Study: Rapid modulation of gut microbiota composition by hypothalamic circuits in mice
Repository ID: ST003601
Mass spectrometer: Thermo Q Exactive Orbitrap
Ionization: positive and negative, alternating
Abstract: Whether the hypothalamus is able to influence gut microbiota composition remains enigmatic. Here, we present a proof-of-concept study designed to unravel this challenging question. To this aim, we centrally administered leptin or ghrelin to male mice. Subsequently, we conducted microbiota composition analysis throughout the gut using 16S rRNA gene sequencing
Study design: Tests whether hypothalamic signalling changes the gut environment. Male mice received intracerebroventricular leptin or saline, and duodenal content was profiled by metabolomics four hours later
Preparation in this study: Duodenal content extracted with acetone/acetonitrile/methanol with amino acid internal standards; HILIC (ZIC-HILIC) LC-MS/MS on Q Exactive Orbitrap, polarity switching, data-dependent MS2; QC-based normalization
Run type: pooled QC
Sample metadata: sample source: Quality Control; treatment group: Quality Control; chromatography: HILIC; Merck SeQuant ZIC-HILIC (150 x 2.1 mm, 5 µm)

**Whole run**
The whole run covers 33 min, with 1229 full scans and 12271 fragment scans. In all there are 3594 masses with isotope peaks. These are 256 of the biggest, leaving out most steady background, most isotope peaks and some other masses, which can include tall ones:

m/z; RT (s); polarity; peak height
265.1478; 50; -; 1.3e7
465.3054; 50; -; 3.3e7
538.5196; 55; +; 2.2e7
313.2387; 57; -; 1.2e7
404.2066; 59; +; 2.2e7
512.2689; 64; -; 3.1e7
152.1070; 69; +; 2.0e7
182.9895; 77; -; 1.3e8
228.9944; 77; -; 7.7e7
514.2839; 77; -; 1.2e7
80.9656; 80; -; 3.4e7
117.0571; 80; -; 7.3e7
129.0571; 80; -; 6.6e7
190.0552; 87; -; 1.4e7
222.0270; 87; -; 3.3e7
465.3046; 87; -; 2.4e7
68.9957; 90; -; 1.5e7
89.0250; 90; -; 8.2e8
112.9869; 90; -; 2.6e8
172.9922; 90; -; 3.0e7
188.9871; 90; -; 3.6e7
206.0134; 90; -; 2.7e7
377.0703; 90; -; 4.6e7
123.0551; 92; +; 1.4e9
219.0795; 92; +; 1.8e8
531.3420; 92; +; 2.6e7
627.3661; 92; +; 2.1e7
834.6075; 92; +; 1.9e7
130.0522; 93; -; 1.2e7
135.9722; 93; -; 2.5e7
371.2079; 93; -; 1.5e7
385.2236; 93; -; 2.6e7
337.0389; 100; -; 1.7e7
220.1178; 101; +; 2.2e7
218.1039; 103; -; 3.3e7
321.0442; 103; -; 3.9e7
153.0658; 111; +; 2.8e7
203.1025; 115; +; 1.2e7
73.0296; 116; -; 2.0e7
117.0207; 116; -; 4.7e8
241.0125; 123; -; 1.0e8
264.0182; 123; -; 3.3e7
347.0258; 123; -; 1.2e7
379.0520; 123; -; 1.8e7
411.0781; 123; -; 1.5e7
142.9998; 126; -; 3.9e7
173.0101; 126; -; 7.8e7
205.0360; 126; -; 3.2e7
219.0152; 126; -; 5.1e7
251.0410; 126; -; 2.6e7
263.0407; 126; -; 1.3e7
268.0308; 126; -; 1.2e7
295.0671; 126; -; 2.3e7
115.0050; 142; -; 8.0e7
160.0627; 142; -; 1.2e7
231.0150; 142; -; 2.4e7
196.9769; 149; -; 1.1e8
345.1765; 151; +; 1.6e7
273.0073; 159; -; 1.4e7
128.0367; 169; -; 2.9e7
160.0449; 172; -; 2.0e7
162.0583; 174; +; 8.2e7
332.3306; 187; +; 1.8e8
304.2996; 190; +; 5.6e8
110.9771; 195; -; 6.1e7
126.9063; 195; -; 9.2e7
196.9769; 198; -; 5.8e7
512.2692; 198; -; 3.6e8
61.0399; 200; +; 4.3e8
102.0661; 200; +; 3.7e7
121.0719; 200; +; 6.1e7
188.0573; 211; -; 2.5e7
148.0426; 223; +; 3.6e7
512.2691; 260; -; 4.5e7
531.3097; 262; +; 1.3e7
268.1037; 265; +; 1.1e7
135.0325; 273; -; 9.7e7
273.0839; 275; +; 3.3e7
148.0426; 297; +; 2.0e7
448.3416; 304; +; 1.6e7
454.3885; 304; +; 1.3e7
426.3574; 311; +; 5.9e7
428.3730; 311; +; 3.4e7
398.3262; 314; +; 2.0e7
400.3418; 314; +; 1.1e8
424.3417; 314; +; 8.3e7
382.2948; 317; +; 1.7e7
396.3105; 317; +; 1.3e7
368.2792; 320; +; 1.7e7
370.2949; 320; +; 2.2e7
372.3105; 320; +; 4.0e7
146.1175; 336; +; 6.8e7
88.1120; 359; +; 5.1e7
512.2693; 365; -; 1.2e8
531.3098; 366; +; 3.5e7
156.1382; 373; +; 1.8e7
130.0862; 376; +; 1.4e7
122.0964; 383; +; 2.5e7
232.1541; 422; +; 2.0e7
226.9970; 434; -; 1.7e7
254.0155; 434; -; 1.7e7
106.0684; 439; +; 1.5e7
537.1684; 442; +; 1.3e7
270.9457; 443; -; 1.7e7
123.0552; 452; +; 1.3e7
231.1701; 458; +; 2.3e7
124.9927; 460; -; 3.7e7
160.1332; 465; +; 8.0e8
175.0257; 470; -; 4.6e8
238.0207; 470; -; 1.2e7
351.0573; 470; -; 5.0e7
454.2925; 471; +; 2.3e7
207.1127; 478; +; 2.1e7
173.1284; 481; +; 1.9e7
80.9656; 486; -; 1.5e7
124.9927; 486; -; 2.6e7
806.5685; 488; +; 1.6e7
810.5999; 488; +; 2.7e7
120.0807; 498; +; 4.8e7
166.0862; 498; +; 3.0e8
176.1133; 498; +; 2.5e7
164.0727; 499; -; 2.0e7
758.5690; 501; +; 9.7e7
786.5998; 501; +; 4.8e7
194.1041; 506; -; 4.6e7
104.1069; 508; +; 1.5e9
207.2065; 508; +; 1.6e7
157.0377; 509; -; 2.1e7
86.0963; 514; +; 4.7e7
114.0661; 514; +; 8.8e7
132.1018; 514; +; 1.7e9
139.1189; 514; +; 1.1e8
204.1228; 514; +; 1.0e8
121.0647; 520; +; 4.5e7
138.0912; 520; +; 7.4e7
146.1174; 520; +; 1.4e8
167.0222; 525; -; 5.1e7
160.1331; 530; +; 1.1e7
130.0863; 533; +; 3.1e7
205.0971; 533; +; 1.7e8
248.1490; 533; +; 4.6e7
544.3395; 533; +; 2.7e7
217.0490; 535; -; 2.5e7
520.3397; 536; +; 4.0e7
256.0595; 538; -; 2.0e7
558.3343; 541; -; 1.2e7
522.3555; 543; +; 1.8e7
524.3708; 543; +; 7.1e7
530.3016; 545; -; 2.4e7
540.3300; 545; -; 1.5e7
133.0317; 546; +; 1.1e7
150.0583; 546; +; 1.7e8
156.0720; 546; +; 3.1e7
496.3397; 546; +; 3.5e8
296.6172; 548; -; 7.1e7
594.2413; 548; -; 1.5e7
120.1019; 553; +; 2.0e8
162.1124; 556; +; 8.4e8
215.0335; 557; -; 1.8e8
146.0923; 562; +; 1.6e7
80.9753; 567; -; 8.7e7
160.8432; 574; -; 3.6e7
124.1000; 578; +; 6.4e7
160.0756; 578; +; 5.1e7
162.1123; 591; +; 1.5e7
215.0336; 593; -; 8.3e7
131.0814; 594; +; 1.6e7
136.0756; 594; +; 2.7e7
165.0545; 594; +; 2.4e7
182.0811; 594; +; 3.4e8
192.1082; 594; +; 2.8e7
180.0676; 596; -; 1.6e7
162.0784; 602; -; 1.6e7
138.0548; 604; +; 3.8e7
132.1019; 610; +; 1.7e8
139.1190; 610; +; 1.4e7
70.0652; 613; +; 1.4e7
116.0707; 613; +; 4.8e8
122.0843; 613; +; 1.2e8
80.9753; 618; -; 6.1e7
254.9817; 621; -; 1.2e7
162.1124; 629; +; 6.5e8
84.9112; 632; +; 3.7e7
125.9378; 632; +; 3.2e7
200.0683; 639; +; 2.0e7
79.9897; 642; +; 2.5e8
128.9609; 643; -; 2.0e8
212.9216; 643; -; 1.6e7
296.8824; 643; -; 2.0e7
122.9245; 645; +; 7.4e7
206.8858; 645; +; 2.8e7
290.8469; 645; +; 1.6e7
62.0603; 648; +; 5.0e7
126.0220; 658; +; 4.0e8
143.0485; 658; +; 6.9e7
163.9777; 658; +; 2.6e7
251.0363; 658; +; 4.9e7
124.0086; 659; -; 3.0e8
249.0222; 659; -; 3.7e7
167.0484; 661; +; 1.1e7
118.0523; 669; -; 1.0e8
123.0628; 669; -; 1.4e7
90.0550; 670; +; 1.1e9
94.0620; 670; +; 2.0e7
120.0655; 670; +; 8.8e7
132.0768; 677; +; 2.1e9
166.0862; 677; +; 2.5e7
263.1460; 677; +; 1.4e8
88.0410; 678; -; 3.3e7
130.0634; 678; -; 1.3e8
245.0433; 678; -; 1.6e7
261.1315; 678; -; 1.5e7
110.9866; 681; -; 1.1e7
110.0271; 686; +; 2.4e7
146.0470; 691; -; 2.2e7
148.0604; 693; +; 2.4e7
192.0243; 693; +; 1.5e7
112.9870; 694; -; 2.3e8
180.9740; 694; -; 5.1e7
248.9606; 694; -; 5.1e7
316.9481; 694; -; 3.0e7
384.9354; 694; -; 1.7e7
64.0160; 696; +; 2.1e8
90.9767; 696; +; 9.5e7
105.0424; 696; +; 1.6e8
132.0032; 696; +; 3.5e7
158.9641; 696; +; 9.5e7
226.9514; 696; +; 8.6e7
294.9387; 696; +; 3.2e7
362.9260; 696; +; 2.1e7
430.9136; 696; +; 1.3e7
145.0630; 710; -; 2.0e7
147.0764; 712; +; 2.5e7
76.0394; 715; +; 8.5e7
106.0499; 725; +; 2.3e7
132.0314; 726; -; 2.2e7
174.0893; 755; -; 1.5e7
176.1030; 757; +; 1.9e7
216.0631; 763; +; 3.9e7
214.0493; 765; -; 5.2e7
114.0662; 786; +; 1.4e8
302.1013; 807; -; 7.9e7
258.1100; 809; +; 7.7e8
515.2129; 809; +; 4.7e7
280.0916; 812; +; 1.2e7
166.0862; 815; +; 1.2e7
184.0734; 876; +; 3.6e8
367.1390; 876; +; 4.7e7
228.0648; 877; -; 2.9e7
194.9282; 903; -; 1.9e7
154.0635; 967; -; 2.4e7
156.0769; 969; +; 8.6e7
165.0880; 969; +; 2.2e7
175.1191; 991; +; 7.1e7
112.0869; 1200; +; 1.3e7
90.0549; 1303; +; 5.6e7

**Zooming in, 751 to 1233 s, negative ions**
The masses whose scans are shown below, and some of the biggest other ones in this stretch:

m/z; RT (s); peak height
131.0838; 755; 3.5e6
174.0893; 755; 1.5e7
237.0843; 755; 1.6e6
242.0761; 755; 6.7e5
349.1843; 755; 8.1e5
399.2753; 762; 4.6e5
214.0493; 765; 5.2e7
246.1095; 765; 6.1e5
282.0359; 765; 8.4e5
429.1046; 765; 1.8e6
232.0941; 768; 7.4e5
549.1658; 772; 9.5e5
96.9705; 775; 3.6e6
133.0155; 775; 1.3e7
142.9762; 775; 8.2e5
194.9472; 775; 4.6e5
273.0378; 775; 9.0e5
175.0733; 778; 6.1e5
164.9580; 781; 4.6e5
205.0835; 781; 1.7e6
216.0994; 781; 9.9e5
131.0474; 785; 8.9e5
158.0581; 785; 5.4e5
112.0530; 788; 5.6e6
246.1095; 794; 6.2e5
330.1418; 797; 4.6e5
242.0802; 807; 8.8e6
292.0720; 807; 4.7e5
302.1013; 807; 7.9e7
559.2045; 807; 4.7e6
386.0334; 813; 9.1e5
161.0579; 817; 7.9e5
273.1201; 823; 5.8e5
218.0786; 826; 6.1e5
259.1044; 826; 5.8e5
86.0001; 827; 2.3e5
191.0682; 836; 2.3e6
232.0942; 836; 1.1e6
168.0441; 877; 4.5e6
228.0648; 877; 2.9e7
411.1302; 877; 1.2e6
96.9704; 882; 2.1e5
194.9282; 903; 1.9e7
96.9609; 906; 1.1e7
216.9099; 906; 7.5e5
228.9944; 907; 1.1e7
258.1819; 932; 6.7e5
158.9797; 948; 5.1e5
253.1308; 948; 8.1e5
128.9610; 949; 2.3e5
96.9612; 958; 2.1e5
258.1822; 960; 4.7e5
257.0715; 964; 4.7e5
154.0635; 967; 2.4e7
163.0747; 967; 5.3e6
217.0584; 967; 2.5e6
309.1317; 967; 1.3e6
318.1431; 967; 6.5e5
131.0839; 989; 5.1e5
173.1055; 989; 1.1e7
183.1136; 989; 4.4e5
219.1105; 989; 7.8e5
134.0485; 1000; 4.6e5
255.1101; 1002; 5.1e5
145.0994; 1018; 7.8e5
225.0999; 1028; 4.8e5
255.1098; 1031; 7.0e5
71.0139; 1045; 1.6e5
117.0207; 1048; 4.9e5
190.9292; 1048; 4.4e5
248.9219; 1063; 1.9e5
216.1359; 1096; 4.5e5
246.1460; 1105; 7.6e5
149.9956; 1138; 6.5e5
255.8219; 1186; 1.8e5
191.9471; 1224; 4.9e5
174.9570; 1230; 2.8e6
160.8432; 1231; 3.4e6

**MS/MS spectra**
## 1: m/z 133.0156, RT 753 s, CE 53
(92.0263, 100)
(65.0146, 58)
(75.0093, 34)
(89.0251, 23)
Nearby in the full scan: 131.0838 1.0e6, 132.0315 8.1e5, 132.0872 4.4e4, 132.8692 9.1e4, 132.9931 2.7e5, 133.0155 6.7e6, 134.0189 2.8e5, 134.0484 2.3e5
Best ion formula, uncertain: C5HN4O-. Much of the strong signal is not assigned to this ion.

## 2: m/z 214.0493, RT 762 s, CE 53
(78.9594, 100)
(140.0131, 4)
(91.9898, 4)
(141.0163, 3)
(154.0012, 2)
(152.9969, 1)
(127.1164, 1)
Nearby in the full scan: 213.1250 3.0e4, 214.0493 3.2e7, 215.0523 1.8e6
[M-H]- of C5H14NO6P, probably glycerol-3-phosphoethanolamine, NCCOP(=O)(O)OCC(O)CO. Likely class: Glycerophospholipids.
Chance of each structure for C5H14NO6P [M-H]-: glycerol-3-phosphoethanolamine, NCCOP(=O)(O)OCC(O)CO: 0.76; NCCOP(=O)(O)OC(CO)CO (in silico): 0.03; something else: 0.21

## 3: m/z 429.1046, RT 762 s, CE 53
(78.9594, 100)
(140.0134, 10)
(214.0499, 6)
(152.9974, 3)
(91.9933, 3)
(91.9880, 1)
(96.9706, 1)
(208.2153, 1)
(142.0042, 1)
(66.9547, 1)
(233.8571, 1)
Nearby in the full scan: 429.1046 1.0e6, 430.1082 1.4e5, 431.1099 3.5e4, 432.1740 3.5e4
Appears at about the same time as scan 2, and together they fit one molecule, C5H14NO6P, as [M-H]- there and [2M-H]- here. That would make the ion C10H27N2O12P2-.

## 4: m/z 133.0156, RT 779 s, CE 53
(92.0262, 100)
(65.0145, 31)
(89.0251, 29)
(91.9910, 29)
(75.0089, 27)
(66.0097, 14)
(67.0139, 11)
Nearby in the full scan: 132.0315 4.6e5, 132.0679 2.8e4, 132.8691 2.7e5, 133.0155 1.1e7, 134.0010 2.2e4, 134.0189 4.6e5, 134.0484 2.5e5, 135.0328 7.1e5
Best ion formula, uncertain: C5HN4O-. Much of the strong signal is not assigned to this ion.

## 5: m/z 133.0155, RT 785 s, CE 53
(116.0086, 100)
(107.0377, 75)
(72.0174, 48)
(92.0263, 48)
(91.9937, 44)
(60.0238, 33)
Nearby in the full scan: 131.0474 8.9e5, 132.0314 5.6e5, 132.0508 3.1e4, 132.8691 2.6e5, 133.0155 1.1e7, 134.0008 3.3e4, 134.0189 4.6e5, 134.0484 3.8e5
Best ion formula, uncertain: C5HN4O-. This scan alone may not settle the call. Much of the strong signal is not assigned to this ion.

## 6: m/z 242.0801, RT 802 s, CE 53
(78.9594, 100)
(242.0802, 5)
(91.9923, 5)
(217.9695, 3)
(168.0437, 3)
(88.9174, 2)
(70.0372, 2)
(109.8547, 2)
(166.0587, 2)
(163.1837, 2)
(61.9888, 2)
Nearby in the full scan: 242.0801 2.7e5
C7H17NO6P-; most likely C7H18NO6P as [M-H]-. No structure assigned.

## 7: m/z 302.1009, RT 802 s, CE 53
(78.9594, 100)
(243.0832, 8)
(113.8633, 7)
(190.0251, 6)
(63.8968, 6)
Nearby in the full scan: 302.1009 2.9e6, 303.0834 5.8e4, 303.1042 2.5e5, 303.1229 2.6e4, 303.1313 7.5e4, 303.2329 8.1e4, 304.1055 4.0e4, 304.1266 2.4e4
Composition C9H21NO8P-; not identified further.
Chance of each structure for C8H20NO6P [M+HCOO]-: Glycero-3-phosphocholine, C[N+](C)(C)CCOP(=O)([O-])OCC(O)CO: 0.27; something else: 0.73

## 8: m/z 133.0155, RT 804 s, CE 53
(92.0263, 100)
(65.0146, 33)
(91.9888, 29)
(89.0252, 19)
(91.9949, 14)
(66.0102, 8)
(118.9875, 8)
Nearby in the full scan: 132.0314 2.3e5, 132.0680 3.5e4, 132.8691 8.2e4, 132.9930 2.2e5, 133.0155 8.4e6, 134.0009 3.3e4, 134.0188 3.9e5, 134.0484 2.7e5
Best ion formula, uncertain: C5HN4O-. Much of the strong signal is not assigned to this ion.

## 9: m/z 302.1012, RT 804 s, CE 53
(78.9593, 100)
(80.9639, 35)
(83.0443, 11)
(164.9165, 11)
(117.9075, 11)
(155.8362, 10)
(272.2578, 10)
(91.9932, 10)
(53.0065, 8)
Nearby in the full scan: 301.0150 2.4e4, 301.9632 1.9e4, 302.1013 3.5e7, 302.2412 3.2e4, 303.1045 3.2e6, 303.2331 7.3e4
C9H21NO8P-; most likely C7H18NO6P as [M+CH3COO]-. No structure assigned. This ion alone may not settle the call.

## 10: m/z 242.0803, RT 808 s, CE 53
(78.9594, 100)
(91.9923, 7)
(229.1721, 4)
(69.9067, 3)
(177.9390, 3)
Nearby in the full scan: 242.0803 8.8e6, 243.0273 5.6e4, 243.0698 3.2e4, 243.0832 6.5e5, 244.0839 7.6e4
Elutes with scan 9, and together they fit one molecule, C7H18NO6P, as [M+CH3COO]- there and [M-H]- here. The ion is then C7H17NO6P-.

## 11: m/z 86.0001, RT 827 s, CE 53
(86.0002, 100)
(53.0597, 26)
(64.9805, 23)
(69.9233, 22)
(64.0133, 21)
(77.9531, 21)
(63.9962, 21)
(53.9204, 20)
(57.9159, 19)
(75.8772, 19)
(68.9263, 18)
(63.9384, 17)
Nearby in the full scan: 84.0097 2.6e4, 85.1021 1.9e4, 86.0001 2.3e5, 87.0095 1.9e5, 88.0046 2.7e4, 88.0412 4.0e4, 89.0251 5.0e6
Likely inorganic or metal-containing ion.

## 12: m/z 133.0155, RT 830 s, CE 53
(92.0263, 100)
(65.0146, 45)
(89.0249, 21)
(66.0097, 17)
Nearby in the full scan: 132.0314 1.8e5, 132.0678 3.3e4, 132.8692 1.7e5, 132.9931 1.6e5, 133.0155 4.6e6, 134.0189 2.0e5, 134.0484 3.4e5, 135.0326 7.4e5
Best ion formula, uncertain: C5HN4O-. Much of the strong signal is not assigned to this ion.

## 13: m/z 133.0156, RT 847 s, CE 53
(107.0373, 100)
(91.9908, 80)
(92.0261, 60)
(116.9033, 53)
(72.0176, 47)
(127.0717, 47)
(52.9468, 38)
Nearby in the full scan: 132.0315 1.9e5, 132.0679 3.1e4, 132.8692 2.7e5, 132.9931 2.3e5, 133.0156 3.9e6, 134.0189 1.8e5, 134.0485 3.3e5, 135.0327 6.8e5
Best ion formula, uncertain: C5HN4O-. This scan alone may not settle the call. Much of the strong signal is not assigned to this ion.

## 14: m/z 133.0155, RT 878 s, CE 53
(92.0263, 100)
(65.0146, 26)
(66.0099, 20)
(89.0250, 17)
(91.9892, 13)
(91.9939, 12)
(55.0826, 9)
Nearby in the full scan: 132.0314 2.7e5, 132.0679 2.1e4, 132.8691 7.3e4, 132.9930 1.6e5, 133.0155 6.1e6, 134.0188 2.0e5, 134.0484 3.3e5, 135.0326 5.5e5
Best ion formula, uncertain: C5HN4O-. Much of the strong signal is not assigned to this ion.

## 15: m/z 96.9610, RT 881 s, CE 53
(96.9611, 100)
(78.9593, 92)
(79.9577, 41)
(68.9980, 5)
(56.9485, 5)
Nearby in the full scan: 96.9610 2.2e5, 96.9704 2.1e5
Likely inorganic or metal-containing ion.

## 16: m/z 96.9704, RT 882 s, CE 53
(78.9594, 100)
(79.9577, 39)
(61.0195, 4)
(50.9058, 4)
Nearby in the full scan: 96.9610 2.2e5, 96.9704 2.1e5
Likely inorganic or metal-containing ion. The spectrum may be mixed.

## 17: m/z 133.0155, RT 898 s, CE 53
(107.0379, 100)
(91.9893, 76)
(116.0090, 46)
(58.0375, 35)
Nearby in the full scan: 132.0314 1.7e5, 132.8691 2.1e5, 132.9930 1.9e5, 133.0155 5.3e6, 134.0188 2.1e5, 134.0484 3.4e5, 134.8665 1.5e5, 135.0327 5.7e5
Best ion formula, uncertain: C5HN4O-. This scan alone may not settle the call. Much of the strong signal is not assigned to this ion.

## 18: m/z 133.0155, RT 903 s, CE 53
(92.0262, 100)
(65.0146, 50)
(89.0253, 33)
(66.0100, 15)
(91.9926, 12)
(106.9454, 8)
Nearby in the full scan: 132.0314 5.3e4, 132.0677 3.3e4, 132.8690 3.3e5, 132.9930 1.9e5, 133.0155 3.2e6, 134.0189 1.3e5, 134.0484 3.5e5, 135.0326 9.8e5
Best ion formula, uncertain: C5HN4O-. Much of the strong signal is not assigned to this ion.

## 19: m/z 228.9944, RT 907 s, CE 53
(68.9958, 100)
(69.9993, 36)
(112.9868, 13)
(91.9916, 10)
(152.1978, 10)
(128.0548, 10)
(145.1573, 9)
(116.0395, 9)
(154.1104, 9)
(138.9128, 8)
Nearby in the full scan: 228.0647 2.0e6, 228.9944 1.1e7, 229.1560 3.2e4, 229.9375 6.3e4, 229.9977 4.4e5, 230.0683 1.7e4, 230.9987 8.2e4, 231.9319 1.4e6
Composition C4H3F6O4-; not identified further. Likely class: Organooxygen compounds. This scan alone may not settle the call.

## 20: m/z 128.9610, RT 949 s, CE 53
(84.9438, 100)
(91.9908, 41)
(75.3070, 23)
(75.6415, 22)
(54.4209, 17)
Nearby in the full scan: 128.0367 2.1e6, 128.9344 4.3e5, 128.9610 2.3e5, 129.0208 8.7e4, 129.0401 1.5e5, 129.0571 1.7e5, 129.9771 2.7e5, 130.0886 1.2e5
Likely inorganic or metal-containing ion. This scan alone may not settle the call. The spectrum may be mixed.

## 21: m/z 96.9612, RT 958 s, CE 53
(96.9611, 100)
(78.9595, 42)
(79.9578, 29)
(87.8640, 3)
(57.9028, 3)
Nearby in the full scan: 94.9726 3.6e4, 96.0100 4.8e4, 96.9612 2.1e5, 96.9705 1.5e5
Likely inorganic or metal-containing ion.

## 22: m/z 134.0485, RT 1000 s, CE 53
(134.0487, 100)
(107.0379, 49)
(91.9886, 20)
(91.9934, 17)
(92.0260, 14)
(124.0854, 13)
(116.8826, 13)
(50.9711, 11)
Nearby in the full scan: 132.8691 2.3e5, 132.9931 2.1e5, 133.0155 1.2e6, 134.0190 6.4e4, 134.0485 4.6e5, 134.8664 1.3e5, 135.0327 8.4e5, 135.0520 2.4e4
Neutral losses: HCN to 107.0379. Fragments with one fitting formula: 92.0260 C4H2N3-. No confident formula. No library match.

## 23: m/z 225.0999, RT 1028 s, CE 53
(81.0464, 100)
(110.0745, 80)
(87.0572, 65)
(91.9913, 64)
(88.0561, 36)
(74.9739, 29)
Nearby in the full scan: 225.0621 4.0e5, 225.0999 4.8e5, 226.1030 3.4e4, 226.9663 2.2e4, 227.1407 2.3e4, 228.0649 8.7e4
C9H13N4O3-; most likely C9H14N4O3 as [M-H]-. No structure assigned.
Chance of each structure for C9H14N4O3 [M-H]-: Alanylhistidine, CC(N)C(=O)NC(Cc1cnc[nH]1)C(=O)O: 0.43; something else: 0.57

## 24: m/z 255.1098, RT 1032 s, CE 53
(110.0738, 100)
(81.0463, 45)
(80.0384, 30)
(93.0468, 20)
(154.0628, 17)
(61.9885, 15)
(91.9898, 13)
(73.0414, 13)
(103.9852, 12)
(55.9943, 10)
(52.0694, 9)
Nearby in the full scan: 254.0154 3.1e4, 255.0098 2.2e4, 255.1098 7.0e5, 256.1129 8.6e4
Composition C10H15N4O4-; not identified further. Likely class: Carboxylic acids and derivatives.

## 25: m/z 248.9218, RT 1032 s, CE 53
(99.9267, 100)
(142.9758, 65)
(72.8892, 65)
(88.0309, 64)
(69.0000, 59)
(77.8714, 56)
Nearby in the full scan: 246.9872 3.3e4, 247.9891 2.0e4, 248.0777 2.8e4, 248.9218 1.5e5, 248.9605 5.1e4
Likely inorganic or metal-containing ion.

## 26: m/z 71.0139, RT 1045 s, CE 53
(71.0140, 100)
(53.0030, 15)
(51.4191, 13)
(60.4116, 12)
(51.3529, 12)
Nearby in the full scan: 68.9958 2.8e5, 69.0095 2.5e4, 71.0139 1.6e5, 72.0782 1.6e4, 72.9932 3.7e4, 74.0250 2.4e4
Neutral losses: H2O to 53.0030. Composition C3H3O2-; not identified further. This scan alone may not settle the call.

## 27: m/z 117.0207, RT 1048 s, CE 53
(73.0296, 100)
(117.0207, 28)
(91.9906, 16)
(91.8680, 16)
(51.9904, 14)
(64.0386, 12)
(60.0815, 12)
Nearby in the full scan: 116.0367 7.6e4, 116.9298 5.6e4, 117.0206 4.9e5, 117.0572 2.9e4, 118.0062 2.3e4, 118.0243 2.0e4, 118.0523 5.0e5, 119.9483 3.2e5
Fragments with one fitting formula: 73.0296 C3H5O2-. No confident formula. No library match.

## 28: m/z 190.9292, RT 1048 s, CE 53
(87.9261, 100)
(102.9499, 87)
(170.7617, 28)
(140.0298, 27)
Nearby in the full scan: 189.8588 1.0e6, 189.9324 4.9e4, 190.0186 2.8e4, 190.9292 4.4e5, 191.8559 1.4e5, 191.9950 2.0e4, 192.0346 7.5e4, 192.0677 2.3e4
Likely inorganic or metal-containing ion. This scan alone may not settle the call.

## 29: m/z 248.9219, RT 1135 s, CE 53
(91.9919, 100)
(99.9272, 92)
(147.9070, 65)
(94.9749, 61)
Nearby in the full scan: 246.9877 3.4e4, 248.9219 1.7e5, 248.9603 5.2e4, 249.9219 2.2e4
Likely inorganic or metal-containing ion.

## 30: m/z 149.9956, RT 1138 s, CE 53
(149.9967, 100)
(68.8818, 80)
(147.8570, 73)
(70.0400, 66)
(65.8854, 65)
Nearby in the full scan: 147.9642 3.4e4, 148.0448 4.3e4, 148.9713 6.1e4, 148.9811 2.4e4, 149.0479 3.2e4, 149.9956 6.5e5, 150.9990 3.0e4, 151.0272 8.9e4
Likely inorganic or metal-containing ion.

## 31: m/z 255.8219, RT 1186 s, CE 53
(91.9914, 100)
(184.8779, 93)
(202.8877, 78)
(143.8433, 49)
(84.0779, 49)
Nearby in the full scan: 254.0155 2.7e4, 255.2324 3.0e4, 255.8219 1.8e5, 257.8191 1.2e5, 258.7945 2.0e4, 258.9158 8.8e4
Likely inorganic or metal-containing ion.

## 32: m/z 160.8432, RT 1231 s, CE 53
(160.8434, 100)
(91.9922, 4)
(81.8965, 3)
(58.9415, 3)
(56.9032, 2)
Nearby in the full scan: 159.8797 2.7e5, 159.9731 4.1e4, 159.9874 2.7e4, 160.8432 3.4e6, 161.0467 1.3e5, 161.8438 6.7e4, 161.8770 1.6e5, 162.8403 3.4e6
Likely inorganic or metal-containing ion.

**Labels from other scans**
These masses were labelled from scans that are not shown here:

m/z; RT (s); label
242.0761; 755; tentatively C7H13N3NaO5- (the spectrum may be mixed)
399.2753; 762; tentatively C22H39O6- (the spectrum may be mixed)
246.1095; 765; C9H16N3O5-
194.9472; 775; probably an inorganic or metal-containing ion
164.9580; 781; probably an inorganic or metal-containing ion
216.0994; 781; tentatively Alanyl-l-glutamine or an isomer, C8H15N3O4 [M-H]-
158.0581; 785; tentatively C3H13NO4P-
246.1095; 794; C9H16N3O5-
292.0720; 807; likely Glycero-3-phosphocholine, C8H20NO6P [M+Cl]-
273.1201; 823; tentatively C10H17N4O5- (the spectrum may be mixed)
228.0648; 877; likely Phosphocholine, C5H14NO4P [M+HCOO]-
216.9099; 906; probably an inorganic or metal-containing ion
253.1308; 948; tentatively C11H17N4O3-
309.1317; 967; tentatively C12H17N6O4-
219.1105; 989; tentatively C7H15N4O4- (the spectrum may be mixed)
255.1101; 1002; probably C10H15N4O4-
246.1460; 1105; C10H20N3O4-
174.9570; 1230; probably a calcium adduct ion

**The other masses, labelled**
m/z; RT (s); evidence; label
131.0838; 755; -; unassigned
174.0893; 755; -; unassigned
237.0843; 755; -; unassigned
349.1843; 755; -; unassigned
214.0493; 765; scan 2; likely glycerol-3-phosphoethanolamine, C5H14NO6P [M-H]-
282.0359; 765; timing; probably [M-H+HCOONa]- of the molecule that gives 214.0493 (likely glycerol-3-phosphoethanolamine)
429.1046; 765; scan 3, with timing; probably [2M-H]- of the molecule that gives 214.0493 (likely glycerol-3-phosphoethanolamine)
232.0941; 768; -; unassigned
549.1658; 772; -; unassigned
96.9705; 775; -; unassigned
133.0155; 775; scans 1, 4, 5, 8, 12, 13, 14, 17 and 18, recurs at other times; tentatively C5HN4O- (the spectrum may be mixed) (perhaps background, or a peak's tail)
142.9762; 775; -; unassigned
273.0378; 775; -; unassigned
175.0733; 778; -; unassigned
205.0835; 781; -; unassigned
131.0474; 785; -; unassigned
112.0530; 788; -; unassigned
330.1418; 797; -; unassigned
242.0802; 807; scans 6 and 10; probably C7H18NO6P [M-H]-
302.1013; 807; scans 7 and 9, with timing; probably [M+HCOO]- of the molecule that gives 292.0720 (likely Glycero-3-phosphocholine)
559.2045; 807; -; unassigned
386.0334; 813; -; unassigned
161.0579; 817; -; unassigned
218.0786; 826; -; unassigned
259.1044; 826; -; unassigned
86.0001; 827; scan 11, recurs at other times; probably an inorganic or metal-containing ion (perhaps background, or a peak's tail)
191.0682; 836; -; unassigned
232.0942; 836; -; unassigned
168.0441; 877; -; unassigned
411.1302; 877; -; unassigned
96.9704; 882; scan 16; probably an inorganic or metal-containing ion
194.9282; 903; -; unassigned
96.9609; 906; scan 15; probably an inorganic or metal-containing ion
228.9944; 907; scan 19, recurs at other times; probably C4H3F6O4- (perhaps background, or a peak's tail)
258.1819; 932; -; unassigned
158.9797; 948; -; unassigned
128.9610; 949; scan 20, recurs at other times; probably an inorganic or metal-containing ion (perhaps background, or a peak's tail)
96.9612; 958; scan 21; probably an inorganic or metal-containing ion
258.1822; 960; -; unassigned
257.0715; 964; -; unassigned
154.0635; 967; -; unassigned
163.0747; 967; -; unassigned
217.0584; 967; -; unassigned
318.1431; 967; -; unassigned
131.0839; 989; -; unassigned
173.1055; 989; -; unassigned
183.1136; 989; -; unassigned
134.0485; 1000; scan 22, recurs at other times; unassigned (perhaps background, or a peak's tail)
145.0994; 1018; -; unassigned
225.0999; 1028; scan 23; probably C9H14N4O3 [M-H]-
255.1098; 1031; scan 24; C10H15N4O4-
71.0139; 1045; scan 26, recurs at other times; probably C3H3O2- (perhaps background, or a peak's tail)
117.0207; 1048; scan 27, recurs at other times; unassigned (perhaps background, or a peak's tail)
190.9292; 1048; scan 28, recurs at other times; probably an inorganic or metal-containing ion (perhaps background, or a peak's tail)
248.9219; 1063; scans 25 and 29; probably an inorganic or metal-containing ion
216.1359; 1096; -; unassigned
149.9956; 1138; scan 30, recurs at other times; probably an inorganic or metal-containing ion (perhaps background, or a peak's tail)
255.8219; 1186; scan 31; probably an inorganic or metal-containing ion
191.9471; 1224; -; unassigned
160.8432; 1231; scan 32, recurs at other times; probably an inorganic or metal-containing ion (perhaps background, or a peak's tail)

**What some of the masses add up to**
- At 765 s, 3 masses probably come from one molecule, likely glycerol-3-phosphoethanolamine (C5H14NO6P): 214.0493 [M-H]-, 282.0359 [M-H+HCOONa]- and 429.1046 [2M-H]-.
- At 807 s, 2 masses probably come from one molecule, likely Glycero-3-phosphocholine (C8H20NO6P): 292.0720 [M+Cl]- and 302.1013 [M+HCOO]-.